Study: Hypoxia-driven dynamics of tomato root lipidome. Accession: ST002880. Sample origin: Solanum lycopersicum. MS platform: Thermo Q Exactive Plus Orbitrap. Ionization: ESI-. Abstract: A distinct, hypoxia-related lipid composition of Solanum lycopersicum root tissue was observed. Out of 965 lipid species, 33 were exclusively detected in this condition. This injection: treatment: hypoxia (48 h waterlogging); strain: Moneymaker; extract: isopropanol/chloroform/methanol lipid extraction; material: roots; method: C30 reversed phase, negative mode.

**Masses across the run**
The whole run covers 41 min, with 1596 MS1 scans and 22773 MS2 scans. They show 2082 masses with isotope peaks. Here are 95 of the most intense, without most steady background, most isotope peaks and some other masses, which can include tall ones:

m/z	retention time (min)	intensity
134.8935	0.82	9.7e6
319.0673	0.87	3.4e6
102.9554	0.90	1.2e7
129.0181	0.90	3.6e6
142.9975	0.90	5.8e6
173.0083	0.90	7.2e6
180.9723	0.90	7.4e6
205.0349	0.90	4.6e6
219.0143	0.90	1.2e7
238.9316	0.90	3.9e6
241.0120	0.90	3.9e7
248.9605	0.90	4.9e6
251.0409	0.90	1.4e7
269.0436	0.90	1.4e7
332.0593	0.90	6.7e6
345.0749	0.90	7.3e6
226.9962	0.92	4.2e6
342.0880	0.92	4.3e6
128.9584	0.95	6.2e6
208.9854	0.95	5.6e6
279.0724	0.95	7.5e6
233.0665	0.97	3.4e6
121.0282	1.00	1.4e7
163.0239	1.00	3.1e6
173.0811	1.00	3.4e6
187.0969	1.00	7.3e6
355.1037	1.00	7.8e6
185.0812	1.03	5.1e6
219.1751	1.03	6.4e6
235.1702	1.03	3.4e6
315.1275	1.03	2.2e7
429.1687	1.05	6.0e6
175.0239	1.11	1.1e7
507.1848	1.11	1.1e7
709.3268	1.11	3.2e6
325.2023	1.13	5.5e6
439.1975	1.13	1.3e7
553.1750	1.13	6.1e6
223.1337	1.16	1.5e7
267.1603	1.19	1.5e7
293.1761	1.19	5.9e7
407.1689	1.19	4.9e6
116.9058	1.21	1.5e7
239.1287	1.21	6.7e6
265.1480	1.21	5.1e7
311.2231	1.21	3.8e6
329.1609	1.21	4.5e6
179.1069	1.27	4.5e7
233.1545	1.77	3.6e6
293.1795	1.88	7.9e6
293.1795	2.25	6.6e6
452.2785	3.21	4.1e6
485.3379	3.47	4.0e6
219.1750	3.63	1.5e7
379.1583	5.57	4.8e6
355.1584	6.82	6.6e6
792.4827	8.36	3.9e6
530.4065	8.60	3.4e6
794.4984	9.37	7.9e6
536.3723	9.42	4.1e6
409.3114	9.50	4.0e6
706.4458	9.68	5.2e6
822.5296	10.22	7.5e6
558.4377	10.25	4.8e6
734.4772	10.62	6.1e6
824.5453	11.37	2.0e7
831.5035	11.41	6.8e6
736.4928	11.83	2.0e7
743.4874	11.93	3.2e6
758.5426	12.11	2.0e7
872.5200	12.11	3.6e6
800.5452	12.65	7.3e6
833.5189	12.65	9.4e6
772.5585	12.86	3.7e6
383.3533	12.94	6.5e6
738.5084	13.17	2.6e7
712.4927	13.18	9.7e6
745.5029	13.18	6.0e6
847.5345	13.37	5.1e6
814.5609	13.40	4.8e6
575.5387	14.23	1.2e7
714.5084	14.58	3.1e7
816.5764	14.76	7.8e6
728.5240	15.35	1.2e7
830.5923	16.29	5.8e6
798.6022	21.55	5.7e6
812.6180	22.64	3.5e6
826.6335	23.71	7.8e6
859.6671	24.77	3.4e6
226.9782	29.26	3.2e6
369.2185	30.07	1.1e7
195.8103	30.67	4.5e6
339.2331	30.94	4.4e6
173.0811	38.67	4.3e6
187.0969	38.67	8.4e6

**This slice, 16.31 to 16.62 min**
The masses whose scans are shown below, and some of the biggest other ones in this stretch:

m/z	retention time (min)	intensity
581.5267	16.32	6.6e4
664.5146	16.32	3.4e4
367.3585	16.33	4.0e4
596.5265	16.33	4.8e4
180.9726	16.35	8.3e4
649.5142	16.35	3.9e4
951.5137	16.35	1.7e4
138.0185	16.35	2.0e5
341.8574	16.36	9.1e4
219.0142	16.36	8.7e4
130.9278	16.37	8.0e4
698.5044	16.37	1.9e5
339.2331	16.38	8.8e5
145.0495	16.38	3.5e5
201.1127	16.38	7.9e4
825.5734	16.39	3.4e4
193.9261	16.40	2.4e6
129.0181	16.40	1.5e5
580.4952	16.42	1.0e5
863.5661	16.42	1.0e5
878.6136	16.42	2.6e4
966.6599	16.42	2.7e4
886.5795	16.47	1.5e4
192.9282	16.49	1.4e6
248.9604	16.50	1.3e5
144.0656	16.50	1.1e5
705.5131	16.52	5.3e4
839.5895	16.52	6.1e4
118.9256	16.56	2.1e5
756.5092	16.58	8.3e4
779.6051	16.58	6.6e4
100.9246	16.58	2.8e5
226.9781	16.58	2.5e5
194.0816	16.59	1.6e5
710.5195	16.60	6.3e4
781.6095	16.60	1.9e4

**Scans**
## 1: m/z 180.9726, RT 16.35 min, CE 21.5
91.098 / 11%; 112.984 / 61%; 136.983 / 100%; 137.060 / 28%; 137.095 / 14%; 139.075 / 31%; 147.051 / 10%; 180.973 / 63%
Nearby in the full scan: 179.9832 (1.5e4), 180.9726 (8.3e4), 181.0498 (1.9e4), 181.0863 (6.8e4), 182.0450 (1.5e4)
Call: Likely inorganic or metal-containing ion. The spectrum may be mixed.

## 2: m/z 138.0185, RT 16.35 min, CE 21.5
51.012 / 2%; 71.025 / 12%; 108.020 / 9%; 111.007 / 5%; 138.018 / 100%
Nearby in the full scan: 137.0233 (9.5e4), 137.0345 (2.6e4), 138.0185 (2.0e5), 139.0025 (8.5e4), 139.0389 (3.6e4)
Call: Likely inorganic or metal-containing ion. This scan alone may not settle the call.

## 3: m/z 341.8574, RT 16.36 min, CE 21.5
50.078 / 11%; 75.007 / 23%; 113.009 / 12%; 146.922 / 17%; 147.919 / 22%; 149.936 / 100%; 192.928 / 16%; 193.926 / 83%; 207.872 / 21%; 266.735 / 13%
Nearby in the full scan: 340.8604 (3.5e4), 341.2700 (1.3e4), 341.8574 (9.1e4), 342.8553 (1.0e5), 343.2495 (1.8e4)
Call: Likely inorganic or metal-containing ion.

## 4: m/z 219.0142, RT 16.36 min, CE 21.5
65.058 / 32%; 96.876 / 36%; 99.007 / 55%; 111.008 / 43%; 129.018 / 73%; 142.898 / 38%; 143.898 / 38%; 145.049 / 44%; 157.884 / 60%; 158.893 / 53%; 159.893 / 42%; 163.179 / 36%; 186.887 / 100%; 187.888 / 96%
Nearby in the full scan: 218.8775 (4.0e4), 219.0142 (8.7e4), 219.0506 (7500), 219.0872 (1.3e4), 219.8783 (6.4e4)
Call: Likely inorganic or metal-containing ion.

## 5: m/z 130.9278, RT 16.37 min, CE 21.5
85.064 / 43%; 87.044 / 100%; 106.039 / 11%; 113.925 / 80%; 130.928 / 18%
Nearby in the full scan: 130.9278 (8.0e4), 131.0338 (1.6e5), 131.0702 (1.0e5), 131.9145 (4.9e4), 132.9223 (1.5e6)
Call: Likely inorganic or metal-containing ion. This scan alone may not settle the call. The spectrum may be mixed.

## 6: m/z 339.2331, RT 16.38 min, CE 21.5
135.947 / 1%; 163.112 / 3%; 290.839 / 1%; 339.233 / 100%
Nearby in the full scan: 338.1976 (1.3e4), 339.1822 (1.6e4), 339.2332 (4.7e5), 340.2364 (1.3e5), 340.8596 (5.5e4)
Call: Ion formula probably C23H31O2-.

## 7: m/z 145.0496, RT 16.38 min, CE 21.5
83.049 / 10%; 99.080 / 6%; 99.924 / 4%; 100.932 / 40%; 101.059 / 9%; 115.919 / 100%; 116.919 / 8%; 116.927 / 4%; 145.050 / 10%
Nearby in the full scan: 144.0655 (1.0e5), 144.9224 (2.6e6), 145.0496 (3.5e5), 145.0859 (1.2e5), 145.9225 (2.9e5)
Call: Likely inorganic or metal-containing ion. The spectrum may be mixed.

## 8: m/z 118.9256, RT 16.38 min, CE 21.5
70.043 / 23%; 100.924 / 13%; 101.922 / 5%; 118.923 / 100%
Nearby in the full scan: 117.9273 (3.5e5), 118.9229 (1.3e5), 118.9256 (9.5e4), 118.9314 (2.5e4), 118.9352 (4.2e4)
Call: Likely inorganic or metal-containing ion. The spectrum may be mixed.

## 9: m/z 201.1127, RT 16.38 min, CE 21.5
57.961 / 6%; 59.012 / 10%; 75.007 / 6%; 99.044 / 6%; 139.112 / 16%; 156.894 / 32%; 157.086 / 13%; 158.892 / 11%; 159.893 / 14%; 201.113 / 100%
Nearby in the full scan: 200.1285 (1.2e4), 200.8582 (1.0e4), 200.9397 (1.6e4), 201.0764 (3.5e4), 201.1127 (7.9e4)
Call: Composition C10H17O4-; not identified further. The spectrum may be mixed.

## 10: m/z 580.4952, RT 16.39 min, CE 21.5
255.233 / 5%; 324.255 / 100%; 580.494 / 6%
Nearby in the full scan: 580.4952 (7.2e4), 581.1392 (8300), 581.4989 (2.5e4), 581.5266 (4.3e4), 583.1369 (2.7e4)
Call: Ion formula probably C35H66NO5-.
Peaks:
- m/z 580.494 C35H66NO5- precursor
- m/z 324.255 C19H34NO3-
- m/z 255.233 C16H31O2-

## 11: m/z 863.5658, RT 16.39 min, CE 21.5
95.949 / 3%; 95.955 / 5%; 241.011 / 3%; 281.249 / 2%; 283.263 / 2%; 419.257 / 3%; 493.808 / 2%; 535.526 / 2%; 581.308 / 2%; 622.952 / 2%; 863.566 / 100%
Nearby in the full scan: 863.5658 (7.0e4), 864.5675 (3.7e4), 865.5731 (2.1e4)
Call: [M-H]- of PI 18:0_18:1, C45H85O13P (rule-based lipid annotation).
Peaks:
- m/z 863.566 C45H84O13P- precursor
- m/z 581.308 C27H50O11P-
- m/z 535.526 C39H67-
- m/z 419.257 C21H40O6P-
- m/z 281.249 C18H33O2-
- m/z 241.011 C6H10O8P-

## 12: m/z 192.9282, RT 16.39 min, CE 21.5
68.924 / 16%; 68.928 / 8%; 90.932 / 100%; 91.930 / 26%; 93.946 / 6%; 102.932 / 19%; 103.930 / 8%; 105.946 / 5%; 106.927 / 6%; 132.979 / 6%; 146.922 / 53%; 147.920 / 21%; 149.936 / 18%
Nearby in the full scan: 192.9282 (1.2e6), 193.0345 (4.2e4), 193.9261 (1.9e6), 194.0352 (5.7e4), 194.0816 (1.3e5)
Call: Likely inorganic or metal-containing ion.

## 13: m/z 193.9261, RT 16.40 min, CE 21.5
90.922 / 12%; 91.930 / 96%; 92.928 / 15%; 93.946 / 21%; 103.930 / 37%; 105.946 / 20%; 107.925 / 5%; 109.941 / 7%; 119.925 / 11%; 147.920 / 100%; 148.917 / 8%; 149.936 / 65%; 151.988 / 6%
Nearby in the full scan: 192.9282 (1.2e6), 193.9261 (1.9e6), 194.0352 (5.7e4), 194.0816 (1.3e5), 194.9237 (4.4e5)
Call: Likely inorganic or metal-containing ion.

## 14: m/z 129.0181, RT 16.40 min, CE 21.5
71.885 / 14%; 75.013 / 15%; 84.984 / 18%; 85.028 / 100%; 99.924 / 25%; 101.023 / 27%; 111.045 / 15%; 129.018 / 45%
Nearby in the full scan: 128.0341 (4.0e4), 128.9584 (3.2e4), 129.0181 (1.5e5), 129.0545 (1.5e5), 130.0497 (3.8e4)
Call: Likely inorganic or metal-containing ion. This scan alone may not settle the call. The spectrum may be mixed.

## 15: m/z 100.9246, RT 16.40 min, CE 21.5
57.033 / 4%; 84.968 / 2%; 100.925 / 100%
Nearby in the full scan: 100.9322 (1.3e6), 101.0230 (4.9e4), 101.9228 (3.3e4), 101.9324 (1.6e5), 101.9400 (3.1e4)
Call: Likely inorganic or metal-containing ion. This scan alone may not settle the call. The spectrum may be mixed.

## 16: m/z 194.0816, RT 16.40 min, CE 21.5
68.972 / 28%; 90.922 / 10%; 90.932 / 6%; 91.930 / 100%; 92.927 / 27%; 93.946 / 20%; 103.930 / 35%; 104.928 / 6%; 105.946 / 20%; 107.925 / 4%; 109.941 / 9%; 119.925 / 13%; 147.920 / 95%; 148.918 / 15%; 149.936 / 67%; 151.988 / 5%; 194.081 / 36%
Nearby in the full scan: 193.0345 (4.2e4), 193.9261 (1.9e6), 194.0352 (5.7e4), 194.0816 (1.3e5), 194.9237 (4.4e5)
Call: Likely inorganic or metal-containing ion. The spectrum may be mixed.

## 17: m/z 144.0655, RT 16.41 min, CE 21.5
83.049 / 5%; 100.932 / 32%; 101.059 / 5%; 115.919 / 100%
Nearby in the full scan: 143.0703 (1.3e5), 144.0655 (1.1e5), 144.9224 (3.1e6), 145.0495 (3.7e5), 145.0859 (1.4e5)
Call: Likely inorganic or metal-containing ion.

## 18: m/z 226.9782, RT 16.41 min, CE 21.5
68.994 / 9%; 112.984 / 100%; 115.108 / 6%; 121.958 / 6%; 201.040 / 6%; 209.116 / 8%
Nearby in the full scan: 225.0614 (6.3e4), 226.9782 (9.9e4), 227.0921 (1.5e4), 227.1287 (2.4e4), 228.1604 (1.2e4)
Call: Likely inorganic or metal-containing ion. This scan alone may not settle the call.

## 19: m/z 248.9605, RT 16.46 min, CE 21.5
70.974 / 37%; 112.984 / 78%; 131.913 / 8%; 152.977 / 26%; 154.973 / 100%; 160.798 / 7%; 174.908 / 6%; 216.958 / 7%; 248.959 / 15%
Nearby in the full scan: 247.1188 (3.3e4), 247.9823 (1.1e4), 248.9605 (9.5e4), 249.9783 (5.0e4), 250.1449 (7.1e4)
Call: Likely inorganic or metal-containing ion.

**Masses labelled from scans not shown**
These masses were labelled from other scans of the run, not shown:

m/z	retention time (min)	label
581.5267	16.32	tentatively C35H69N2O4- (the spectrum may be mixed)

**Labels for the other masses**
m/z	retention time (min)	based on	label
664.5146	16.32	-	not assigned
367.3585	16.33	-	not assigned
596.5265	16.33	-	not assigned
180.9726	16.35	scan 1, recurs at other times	probably an inorganic or metal-containing ion (perhaps background, or a peak's tail)
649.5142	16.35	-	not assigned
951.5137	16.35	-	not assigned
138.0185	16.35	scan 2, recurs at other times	probably an inorganic or metal-containing ion (perhaps background, or a peak's tail)
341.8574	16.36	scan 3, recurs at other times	probably an inorganic or metal-containing ion (perhaps background, or a peak's tail)
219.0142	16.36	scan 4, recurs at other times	probably an inorganic or metal-containing ion (perhaps background, or a peak's tail)
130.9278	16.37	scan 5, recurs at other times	probably an inorganic or metal-containing ion (perhaps background, or a peak's tail)
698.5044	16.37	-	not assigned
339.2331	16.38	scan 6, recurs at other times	tentatively C23H31O2- (perhaps background, or a peak's tail)
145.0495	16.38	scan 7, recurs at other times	probably an inorganic or metal-containing ion (perhaps background, or a peak's tail)
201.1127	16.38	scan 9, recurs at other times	probably C10H17O4- (the spectrum may be mixed) (perhaps background, or a peak's tail)
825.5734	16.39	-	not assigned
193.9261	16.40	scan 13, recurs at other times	probably an inorganic or metal-containing ion (perhaps background, or a peak's tail)
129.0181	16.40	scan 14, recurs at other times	probably an inorganic or metal-containing ion (perhaps background, or a peak's tail)
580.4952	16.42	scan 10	tentatively C35H66NO5-
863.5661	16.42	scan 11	PI 18:0_18:1, C45H85O13P [M-H]-
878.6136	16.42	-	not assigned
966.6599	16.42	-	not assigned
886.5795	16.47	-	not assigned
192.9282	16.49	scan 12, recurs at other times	probably an inorganic or metal-containing ion (perhaps background, or a peak's tail)
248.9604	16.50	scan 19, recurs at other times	probably an inorganic or metal-containing ion (perhaps background, or a peak's tail)
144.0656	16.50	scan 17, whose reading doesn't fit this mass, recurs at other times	not assigned (perhaps background, or a peak's tail)
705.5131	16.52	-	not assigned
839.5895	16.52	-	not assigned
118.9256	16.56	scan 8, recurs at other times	probably an inorganic or metal-containing ion (perhaps background, or a peak's tail)
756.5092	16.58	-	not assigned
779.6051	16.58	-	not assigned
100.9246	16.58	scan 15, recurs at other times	probably an inorganic or metal-containing ion (perhaps background, or a peak's tail)
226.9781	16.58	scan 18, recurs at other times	probably an inorganic or metal-containing ion (perhaps background, or a peak's tail)
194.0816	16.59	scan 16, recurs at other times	probably an inorganic or metal-containing ion (perhaps background, or a peak's tail)
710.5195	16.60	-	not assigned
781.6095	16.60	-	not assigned